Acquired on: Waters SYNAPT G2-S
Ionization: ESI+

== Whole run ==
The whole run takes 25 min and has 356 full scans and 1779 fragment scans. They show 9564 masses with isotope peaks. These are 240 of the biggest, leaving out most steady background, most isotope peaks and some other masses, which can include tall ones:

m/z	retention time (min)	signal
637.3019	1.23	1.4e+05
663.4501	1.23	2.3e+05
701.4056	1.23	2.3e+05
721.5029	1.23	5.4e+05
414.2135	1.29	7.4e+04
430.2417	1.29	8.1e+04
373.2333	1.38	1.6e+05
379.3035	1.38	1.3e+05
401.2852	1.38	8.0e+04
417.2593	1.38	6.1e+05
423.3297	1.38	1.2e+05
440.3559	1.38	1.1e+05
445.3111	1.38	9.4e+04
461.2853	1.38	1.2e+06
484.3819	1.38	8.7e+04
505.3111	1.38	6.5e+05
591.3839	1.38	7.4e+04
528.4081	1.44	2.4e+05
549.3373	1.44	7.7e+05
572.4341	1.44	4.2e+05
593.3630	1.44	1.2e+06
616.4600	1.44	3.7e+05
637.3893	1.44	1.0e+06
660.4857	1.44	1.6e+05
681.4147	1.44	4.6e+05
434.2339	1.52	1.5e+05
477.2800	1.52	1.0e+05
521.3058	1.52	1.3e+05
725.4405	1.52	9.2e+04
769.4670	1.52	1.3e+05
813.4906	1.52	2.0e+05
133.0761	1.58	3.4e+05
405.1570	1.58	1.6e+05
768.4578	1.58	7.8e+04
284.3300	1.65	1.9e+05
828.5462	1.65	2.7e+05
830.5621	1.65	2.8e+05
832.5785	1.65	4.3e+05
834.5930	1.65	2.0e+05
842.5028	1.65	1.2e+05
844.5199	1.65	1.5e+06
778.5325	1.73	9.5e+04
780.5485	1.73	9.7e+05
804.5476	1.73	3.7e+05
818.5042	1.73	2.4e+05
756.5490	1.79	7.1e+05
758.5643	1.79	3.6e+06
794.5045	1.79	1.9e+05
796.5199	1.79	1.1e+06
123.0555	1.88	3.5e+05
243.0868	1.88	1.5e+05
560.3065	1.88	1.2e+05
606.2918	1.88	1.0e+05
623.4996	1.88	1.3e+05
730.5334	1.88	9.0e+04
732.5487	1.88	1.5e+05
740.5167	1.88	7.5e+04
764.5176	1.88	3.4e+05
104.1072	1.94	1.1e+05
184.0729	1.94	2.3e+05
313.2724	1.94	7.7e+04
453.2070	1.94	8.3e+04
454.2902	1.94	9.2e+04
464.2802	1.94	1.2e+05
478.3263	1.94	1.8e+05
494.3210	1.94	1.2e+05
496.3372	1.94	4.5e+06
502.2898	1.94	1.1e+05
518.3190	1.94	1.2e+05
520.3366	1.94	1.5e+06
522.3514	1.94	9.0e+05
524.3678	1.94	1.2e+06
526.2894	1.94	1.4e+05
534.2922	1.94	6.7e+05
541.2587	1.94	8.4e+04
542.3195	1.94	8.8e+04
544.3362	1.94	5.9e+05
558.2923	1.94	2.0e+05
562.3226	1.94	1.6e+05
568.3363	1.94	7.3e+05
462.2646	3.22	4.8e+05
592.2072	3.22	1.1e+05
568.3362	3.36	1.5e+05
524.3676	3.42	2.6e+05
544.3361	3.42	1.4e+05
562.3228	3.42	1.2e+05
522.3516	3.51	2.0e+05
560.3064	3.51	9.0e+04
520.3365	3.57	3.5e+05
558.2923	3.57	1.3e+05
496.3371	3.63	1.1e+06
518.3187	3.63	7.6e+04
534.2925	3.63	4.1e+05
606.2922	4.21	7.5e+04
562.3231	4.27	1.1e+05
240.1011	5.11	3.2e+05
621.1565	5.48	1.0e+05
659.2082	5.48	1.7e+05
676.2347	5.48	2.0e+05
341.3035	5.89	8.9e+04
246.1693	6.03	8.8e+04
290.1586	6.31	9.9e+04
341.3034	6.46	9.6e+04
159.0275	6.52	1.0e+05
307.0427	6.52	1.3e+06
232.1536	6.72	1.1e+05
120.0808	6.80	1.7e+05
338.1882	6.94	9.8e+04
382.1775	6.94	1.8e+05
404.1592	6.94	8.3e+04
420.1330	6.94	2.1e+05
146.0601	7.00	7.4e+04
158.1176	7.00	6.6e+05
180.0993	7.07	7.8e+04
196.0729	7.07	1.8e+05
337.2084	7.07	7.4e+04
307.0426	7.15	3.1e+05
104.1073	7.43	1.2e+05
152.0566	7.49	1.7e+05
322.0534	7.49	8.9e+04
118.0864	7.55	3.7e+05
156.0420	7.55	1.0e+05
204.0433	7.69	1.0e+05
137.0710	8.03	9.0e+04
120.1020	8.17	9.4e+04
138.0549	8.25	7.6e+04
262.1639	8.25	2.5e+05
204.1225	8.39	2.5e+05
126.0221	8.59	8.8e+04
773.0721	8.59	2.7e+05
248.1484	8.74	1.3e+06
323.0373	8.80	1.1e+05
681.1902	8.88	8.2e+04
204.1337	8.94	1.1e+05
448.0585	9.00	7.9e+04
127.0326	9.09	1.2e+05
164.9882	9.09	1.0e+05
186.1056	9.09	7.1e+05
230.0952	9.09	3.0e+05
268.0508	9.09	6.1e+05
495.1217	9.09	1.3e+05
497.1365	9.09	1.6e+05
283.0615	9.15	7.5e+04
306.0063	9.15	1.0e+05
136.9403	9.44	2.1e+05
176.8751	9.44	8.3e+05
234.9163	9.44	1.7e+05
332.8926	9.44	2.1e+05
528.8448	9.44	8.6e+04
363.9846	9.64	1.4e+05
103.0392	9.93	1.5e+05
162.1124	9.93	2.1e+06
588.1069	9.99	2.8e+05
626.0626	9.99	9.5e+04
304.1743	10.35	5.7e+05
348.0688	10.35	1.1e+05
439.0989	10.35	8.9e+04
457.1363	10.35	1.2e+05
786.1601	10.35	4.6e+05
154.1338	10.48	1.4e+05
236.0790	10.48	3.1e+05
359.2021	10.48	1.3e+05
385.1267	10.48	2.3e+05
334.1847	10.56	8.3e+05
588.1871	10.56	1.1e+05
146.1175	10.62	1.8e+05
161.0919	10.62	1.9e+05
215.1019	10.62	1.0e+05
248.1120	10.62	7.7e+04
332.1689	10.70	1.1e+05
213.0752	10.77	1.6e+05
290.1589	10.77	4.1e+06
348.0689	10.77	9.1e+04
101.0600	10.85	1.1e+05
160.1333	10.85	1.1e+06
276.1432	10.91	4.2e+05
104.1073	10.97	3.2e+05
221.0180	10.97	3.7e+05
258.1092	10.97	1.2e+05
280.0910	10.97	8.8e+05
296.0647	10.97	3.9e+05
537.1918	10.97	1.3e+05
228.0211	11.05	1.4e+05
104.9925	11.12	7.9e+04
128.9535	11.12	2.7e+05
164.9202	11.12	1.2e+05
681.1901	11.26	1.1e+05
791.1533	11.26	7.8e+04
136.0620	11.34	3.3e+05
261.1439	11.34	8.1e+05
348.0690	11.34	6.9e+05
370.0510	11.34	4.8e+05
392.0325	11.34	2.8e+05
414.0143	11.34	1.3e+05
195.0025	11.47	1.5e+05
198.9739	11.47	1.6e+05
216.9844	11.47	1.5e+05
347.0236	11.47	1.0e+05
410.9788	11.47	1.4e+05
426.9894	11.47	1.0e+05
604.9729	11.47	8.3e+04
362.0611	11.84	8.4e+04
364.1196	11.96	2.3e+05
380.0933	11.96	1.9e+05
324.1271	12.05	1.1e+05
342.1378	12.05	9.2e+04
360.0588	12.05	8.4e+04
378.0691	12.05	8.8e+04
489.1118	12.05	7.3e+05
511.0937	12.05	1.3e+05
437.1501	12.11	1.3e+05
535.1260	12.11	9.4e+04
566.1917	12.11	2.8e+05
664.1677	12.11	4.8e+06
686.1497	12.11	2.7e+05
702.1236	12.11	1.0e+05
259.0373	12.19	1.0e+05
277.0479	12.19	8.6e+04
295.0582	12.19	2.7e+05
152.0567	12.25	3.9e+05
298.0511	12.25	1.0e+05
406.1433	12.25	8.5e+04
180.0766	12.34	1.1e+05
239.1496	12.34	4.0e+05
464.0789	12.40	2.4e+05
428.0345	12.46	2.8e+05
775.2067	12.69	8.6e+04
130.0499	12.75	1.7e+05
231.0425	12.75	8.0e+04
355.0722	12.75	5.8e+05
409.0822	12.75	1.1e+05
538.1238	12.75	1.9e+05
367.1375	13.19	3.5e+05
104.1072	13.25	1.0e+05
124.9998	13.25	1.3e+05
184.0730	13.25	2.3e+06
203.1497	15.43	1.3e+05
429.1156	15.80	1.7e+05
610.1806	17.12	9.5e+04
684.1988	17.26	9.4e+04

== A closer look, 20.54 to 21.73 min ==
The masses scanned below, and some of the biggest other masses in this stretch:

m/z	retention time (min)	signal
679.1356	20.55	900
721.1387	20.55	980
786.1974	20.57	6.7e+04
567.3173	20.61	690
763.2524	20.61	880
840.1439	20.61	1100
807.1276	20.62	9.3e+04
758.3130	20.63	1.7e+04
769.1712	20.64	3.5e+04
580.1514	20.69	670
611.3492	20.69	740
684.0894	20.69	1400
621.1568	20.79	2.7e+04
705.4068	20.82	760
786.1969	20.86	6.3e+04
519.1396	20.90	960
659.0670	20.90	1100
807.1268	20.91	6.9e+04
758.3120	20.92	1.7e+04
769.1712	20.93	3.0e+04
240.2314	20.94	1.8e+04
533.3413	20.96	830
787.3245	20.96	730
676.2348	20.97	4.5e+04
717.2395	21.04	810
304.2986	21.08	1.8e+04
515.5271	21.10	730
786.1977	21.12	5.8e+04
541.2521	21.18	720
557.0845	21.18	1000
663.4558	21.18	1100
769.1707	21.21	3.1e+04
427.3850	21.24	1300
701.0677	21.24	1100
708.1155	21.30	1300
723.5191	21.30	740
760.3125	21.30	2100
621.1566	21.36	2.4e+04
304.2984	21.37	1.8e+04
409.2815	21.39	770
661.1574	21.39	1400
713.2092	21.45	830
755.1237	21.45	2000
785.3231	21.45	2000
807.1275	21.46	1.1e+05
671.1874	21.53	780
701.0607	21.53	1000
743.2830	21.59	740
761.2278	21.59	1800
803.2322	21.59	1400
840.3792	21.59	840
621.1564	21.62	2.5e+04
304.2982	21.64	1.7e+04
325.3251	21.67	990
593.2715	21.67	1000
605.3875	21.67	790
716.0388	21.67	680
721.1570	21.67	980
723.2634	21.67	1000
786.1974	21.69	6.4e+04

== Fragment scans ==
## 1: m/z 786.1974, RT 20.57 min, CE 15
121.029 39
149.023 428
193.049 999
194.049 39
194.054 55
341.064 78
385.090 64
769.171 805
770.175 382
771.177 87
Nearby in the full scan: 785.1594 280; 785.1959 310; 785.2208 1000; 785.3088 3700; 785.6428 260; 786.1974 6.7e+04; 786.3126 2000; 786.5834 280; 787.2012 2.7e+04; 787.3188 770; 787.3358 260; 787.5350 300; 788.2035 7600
[M+NH4]+ of C40H32O16; best candidate, uncertain: O=C1OCCOC(=O)c2ccc(cc2)C(=O)OCCOC(=O)c2ccc(cc2)C(=O)OCCOC(=O)c2ccc(cc2)C(=O)OCCOC(=O)c2ccc1cc2. Estimated probability 0.53.
Possible structures for C40H32O16 [M+NH4]+ (probability): O=C1OCCOC(=O)c2ccc(cc2)C(=O)OCCOC(=O)c2ccc(cc2)C(=O)OCCOC(=O)c2ccc(cc2)C(=O)OCCOC(=O)c2ccc1cc2: 53%; something else: 47%

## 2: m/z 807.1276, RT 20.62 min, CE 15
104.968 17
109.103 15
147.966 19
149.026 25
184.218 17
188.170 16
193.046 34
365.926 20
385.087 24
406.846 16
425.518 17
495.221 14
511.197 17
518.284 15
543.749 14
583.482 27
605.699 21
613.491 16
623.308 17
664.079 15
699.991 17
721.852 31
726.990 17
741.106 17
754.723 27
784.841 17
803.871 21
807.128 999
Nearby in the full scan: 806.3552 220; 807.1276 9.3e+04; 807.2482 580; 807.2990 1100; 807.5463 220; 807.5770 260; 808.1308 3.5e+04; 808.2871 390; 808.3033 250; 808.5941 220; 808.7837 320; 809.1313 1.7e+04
Tentative composition C40H32KO16+. Another ion of the same compound would help confirm this.

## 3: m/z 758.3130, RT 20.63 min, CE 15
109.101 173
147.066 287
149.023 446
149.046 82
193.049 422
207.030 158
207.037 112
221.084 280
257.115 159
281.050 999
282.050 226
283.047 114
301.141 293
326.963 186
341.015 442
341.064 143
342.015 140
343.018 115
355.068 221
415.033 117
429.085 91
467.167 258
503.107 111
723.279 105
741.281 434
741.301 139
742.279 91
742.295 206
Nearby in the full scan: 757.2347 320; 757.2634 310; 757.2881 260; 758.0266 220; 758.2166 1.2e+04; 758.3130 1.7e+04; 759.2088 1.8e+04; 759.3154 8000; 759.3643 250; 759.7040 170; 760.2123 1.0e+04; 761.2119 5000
Precursor loses H2O + NH3 to 723.279. Low-mass fragments fit 149.046 C6H5N4O+, 109.101 C8H13+.

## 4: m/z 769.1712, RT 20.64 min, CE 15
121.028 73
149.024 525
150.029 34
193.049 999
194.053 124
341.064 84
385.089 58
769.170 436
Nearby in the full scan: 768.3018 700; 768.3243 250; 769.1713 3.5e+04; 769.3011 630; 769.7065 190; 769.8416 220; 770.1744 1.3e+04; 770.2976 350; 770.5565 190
[M+H]+ of C40H32O16; best candidate, uncertain: O=C1OCCOC(=O)c2ccc(cc2)C(=O)OCCOC(=O)c2ccc(cc2)C(=O)OCCOC(=O)c2ccc(cc2)C(=O)OCCOC(=O)c2ccc1cc2. Estimated probability 0.54.
Assigned peaks: 121.028: C7H5O2+; 341.064: C18H13O7+; 769.170: precursor
Possible structures for C40H32O16 [M+H]+ (probability): O=C1OCCOC(=O)c2ccc(cc2)C(=O)OCCOC(=O)c2ccc(cc2)C(=O)OCCOC(=O)c2ccc(cc2)C(=O)OCCOC(=O)c2ccc1cc2: 54%; something else: 46%

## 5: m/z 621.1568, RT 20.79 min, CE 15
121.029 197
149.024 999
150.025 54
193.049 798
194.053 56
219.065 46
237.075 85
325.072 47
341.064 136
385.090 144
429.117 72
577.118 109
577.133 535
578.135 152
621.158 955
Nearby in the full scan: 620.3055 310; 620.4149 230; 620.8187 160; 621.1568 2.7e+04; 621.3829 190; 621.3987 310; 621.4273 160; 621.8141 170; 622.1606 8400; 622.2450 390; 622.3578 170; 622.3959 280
[M+H]+ of C32H28O13; best candidate, uncertain: O=C1OCCOCCOC(=O)c2ccc(cc2)C(=O)OCCOC(=O)c2ccc(cc2)C(=O)OCCOC(=O)c2ccc1cc2. Estimated probability 0.56.
Assigned peaks: 121.029: C7H5O2+; 219.065: C12H11O4+; 237.075: C12H13O5+; 325.072: C18H13O6+; 429.117: C22H21O9+; 577.133: C30H25O12+; 621.158: precursor
Possible structures for C32H28O13 [M+H]+ (probability): O=C1OCCOCCOC(=O)c2ccc(cc2)C(=O)OCCOC(=O)c2ccc(cc2)C(=O)OCCOC(=O)c2ccc1cc2: 56%; something else: 44%

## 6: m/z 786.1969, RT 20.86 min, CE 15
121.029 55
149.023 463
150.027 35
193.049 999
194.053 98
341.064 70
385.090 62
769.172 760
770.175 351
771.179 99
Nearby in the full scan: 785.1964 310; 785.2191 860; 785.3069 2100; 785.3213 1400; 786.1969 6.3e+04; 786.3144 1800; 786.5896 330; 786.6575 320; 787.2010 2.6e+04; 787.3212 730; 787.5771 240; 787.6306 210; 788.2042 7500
[M+NH4]+ of C40H32O16; best candidate, uncertain: O=C1OCCOC(=O)c2ccc(cc2)C(=O)OCCOC(=O)c2ccc(cc2)C(=O)OCCOC(=O)c2ccc(cc2)C(=O)OCCOC(=O)c2ccc1cc2. Estimated probability 0.53.
Assigned peaks: 121.029: C7H5O2+
Possible structures for C40H32O16 [M+NH4]+ (probability): O=C1OCCOC(=O)c2ccc(cc2)C(=O)OCCOC(=O)c2ccc(cc2)C(=O)OCCOC(=O)c2ccc(cc2)C(=O)OCCOC(=O)c2ccc1cc2: 53%; something else: 47%

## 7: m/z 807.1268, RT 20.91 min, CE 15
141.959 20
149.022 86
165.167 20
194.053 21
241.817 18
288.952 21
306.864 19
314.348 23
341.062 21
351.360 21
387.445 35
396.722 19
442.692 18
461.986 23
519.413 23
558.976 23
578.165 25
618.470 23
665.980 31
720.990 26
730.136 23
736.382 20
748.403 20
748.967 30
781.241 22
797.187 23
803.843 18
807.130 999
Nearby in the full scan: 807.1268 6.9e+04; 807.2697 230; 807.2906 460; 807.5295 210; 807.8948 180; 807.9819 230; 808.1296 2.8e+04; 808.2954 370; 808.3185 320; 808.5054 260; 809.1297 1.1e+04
Tentative composition C40H32KO16+. Another ion of the same compound would help confirm this.

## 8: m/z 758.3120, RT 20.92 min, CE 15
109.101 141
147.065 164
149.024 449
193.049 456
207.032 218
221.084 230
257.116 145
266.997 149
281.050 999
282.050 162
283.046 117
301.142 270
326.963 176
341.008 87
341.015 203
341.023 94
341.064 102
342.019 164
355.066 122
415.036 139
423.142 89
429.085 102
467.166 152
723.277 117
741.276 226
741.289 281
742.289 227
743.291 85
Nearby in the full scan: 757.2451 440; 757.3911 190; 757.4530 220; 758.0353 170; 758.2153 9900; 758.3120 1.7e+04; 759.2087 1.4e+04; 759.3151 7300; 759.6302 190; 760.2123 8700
Precursor loses NH3 to 741.289, H2O + NH3 to 723.277. Low-mass fragments fit 147.065 C6H11O4+, 109.101 C8H13+.

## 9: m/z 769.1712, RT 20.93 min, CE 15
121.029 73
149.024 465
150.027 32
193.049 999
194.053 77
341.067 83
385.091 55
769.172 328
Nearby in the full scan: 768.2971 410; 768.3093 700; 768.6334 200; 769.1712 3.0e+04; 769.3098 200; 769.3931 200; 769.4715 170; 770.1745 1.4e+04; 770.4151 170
[M+H]+ of C40H32O16; best candidate, uncertain: O=C1OCCOC(=O)c2ccc(cc2)C(=O)OCCOC(=O)c2ccc(cc2)C(=O)OCCOC(=O)c2ccc(cc2)C(=O)OCCOC(=O)c2ccc1cc2. Estimated probability 0.54.
Assigned peaks: 121.029: C7H5O2+; 385.091: C20H17O8+; 769.172: precursor
Possible structures for C40H32O16 [M+H]+ (probability): O=C1OCCOC(=O)c2ccc(cc2)C(=O)OCCOC(=O)c2ccc(cc2)C(=O)OCCOC(=O)c2ccc(cc2)C(=O)OCCOC(=O)c2ccc1cc2: 54%; something else: 46%

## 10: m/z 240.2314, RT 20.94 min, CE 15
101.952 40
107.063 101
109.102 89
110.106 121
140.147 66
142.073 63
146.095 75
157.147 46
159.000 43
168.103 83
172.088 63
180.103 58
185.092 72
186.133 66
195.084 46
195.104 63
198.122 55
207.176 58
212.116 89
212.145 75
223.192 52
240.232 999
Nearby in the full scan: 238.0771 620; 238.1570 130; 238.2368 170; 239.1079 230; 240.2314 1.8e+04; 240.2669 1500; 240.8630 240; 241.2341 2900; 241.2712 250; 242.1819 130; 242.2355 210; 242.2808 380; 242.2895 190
Tentative composition C15H30NO+. A better scan would help confirm this.

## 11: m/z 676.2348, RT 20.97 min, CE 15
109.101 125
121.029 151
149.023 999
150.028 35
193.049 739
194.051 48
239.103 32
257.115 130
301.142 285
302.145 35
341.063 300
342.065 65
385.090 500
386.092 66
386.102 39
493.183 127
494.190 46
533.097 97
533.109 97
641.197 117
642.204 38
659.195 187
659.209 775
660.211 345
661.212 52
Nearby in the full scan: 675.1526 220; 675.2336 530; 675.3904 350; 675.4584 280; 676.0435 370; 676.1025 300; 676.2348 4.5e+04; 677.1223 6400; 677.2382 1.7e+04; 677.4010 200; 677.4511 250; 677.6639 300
Low-mass fragments fit 109.101 C8H13+. Ranked ion formulas (unconfirmed): C28H42N3O14S+, score 0.16.

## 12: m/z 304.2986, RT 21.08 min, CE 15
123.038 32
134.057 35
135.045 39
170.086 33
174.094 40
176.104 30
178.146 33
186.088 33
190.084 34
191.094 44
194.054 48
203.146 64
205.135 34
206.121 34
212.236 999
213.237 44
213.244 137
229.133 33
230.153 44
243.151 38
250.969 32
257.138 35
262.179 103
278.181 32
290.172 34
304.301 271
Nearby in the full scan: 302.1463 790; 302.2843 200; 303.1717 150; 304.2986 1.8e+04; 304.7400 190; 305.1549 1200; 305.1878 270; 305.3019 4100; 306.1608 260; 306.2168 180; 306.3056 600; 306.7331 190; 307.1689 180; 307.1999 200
Composition C21H38N+; not identified further.

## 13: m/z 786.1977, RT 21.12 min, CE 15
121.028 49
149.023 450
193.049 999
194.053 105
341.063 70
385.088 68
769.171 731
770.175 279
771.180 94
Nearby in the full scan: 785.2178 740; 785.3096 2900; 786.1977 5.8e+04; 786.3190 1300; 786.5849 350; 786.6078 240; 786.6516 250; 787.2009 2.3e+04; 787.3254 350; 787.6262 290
[M+NH4]+ of C40H32O16; best candidate, uncertain: O=C1OCCOC(=O)c2ccc(cc2)C(=O)OCCOC(=O)c2ccc(cc2)C(=O)OCCOC(=O)c2ccc(cc2)C(=O)OCCOC(=O)c2ccc1cc2. Estimated probability 0.53.
Assigned peaks: 121.028: C7H5O2+
Possible structures for C40H32O16 [M+NH4]+ (probability): O=C1OCCOC(=O)c2ccc(cc2)C(=O)OCCOC(=O)c2ccc(cc2)C(=O)OCCOC(=O)c2ccc(cc2)C(=O)OCCOC(=O)c2ccc1cc2: 53%; something else: 47%

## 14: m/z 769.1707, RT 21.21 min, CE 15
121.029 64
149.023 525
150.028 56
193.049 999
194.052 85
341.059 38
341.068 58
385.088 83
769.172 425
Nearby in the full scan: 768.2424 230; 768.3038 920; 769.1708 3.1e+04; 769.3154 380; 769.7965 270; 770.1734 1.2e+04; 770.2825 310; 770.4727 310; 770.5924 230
[M+H]+ of C40H32O16; best candidate, uncertain: O=C1OCCOC(=O)c2ccc(cc2)C(=O)OCCOC(=O)c2ccc(cc2)C(=O)OCCOC(=O)c2ccc(cc2)C(=O)OCCOC(=O)c2ccc1cc2. Estimated probability 0.54.
Assigned peaks: 121.029: C7H5O2+; 769.172: precursor
Possible structures for C40H32O16 [M+H]+ (probability): O=C1OCCOC(=O)c2ccc(cc2)C(=O)OCCOC(=O)c2ccc(cc2)C(=O)OCCOC(=O)c2ccc(cc2)C(=O)OCCOC(=O)c2ccc1cc2: 54%; something else: 46%

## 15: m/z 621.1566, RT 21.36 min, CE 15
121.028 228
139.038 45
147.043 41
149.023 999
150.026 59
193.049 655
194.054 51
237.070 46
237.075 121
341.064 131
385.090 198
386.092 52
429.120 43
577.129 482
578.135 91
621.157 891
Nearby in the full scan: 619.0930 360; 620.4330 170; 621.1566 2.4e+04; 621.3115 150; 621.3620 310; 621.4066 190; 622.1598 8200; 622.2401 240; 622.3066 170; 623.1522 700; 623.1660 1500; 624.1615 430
[M+H]+ of C32H28O13; best candidate, uncertain: O=C1OCCOCCOC(=O)c2ccc(cc2)C(=O)OCCOC(=O)c2ccc(cc2)C(=O)OCCOC(=O)c2ccc1cc2. Estimated probability 0.56.
Assigned peaks: 121.028: C7H5O2+; 139.038: C7H7O3+; 237.075: C12H13O5+; 621.157: precursor
Possible structures for C32H28O13 [M+H]+ (probability): O=C1OCCOCCOC(=O)c2ccc(cc2)C(=O)OCCOC(=O)c2ccc(cc2)C(=O)OCCOC(=O)c2ccc1cc2: 56%; something else: 44%

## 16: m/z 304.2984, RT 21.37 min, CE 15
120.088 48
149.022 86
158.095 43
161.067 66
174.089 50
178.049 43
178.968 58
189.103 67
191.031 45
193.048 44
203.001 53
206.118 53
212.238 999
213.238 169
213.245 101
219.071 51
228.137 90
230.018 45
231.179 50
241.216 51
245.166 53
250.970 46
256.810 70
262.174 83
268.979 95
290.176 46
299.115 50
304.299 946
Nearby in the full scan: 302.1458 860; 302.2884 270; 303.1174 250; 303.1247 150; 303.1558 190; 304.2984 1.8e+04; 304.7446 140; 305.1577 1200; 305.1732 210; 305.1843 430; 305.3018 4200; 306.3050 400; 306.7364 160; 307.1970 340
Tentatively Benzododecinium, CCCCCCCCCCCC[N+](C)(C)Cc1ccccc1 or a related isomer (C21H38N, [M]+). Estimated probability 0.58. Class: Benzene and substituted derivatives.
Assigned peaks: 212.238: C14H30N+; 304.299: precursor

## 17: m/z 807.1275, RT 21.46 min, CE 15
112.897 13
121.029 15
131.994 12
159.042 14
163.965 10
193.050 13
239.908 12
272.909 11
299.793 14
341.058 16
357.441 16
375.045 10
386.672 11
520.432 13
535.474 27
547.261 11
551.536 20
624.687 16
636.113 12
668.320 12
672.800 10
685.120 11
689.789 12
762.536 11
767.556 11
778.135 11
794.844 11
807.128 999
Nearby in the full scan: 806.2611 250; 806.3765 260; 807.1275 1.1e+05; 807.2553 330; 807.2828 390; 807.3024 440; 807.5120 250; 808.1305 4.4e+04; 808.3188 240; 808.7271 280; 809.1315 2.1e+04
Tentative composition C40H32KO16+. Another ion of the same compound would help confirm this.

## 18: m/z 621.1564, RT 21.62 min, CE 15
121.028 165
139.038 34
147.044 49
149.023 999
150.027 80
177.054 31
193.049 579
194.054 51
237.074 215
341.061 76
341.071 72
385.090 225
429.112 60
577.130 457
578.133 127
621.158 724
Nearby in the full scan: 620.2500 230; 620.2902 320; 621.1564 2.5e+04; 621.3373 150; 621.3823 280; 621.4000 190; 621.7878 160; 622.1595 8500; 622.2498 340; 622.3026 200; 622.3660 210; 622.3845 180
[M+H]+ of C32H28O13; best candidate, uncertain: O=C1OCCOCCOC(=O)c2ccc(cc2)C(=O)OCCOC(=O)c2ccc(cc2)C(=O)OCCOC(=O)c2ccc1cc2. Estimated probability 0.57.
Assigned peaks: 121.028: C7H5O2+; 147.044: C9H7O2+; 341.071: C11H17O12+; 385.090: C20H17O8+; 429.112: C29H17O4+; 621.158: precursor
Possible structures for C32H28O13 [M+H]+ (probability): O=C1OCCOCCOC(=O)c2ccc(cc2)C(=O)OCCOC(=O)c2ccc(cc2)C(=O)OCCOC(=O)c2ccc1cc2: 57%; something else: 43%

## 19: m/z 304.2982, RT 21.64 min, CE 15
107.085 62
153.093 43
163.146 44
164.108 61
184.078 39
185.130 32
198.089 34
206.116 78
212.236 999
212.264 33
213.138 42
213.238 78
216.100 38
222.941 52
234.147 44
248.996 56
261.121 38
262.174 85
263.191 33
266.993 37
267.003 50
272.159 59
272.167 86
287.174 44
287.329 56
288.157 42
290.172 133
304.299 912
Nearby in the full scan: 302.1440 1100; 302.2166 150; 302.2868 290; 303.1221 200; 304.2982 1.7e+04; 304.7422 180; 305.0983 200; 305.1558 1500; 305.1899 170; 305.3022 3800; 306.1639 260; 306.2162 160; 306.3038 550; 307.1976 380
Composition C21H38N+; not identified further.

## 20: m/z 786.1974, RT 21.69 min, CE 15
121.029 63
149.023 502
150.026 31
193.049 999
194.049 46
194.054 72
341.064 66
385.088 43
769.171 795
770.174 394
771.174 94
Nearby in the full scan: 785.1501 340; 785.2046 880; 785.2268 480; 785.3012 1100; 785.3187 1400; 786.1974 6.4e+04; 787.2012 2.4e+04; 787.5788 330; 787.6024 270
Tentative composition C40H36NO16+. Estimated probability 0.84.
Assigned peaks: 121.029: C7H5O2+

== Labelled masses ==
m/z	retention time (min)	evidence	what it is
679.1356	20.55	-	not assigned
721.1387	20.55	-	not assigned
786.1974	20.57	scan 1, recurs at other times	tentatively O=C1OCCOC(=O)c2ccc(cc2)C(=O)OCCOC(=O)c2ccc(cc2)C(=O)OCCOC(=O)c2ccc(cc2)C(=O)OCCOC(=O)c2ccc1cc2, C40H32O16 [M+NH4]+, usually a lab contaminant (perhaps background, or a peak's tail)
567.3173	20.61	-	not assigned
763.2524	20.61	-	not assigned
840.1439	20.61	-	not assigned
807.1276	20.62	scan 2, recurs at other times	tentatively C40H32KO16+ (perhaps background, or a peak's tail)
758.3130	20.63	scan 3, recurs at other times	not assigned (perhaps background, or a peak's tail)
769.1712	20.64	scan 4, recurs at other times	tentatively O=C1OCCOC(=O)c2ccc(cc2)C(=O)OCCOC(=O)c2ccc(cc2)C(=O)OCCOC(=O)c2ccc(cc2)C(=O)OCCOC(=O)c2ccc1cc2, C40H32O16 [M+H]+, usually a lab contaminant (perhaps background, or a peak's tail)
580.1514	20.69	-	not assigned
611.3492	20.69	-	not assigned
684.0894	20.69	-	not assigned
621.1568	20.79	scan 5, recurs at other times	tentatively O=C1OCCOCCOC(=O)c2ccc(cc2)C(=O)OCCOC(=O)c2ccc(cc2)C(=O)OCCOC(=O)c2ccc1cc2, C32H28O13 [M+H]+, usually a lab contaminant (perhaps background, or a peak's tail)
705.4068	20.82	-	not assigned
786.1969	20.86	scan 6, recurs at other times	tentatively O=C1OCCOC(=O)c2ccc(cc2)C(=O)OCCOC(=O)c2ccc(cc2)C(=O)OCCOC(=O)c2ccc(cc2)C(=O)OCCOC(=O)c2ccc1cc2, C40H32O16 [M+NH4]+, usually a lab contaminant (perhaps background, or a peak's tail)
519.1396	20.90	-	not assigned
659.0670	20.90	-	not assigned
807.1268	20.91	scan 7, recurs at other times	tentatively C40H32KO16+ (perhaps background, or a peak's tail)
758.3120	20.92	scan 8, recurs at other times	not assigned (perhaps background, or a peak's tail)
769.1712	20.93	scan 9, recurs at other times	tentatively O=C1OCCOC(=O)c2ccc(cc2)C(=O)OCCOC(=O)c2ccc(cc2)C(=O)OCCOC(=O)c2ccc(cc2)C(=O)OCCOC(=O)c2ccc1cc2, C40H32O16 [M+H]+, usually a lab contaminant (perhaps background, or a peak's tail)
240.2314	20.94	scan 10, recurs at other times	tentatively C15H30NO+ (perhaps background, or a peak's tail)
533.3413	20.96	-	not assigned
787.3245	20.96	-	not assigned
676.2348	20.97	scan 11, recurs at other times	not assigned (perhaps background, or a peak's tail)
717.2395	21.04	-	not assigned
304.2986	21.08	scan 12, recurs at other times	probably C21H38N+ (perhaps background, or a peak's tail)
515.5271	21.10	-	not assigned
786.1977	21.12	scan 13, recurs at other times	tentatively O=C1OCCOC(=O)c2ccc(cc2)C(=O)OCCOC(=O)c2ccc(cc2)C(=O)OCCOC(=O)c2ccc(cc2)C(=O)OCCOC(=O)c2ccc1cc2, C40H32O16 [M+NH4]+, usually a lab contaminant (perhaps background, or a peak's tail)
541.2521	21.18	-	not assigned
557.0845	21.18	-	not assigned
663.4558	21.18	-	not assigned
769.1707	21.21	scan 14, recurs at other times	tentatively O=C1OCCOC(=O)c2ccc(cc2)C(=O)OCCOC(=O)c2ccc(cc2)C(=O)OCCOC(=O)c2ccc(cc2)C(=O)OCCOC(=O)c2ccc1cc2, C40H32O16 [M+H]+, usually a lab contaminant (perhaps background, or a peak's tail)
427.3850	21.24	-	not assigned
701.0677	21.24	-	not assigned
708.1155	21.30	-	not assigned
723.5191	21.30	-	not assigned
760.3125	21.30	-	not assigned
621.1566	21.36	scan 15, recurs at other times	tentatively O=C1OCCOCCOC(=O)c2ccc(cc2)C(=O)OCCOC(=O)c2ccc(cc2)C(=O)OCCOC(=O)c2ccc1cc2, C32H28O13 [M+H]+, usually a lab contaminant (perhaps background, or a peak's tail)
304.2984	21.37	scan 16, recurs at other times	tentatively Benzododecinium or an isomer, C21H38N [M]+, usually a lab contaminant (perhaps background, or a peak's tail)
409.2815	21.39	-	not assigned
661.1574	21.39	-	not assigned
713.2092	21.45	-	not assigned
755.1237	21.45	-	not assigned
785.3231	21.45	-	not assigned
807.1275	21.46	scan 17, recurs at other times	tentatively C40H32KO16+ (perhaps background, or a peak's tail)
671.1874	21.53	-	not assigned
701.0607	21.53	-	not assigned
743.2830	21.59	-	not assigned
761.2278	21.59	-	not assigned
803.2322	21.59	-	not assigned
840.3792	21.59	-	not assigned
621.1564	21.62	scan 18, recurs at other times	tentatively O=C1OCCOCCOC(=O)c2ccc(cc2)C(=O)OCCOC(=O)c2ccc(cc2)C(=O)OCCOC(=O)c2ccc1cc2, C32H28O13 [M+H]+, usually a lab contaminant (perhaps background, or a peak's tail)
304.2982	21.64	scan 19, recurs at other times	probably C21H38N+ (perhaps background, or a peak's tail)
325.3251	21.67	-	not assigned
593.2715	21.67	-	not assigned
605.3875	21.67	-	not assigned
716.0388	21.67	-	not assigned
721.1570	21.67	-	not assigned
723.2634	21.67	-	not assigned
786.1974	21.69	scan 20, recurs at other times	tentatively C40H36NO16+ (perhaps background, or a peak's tail)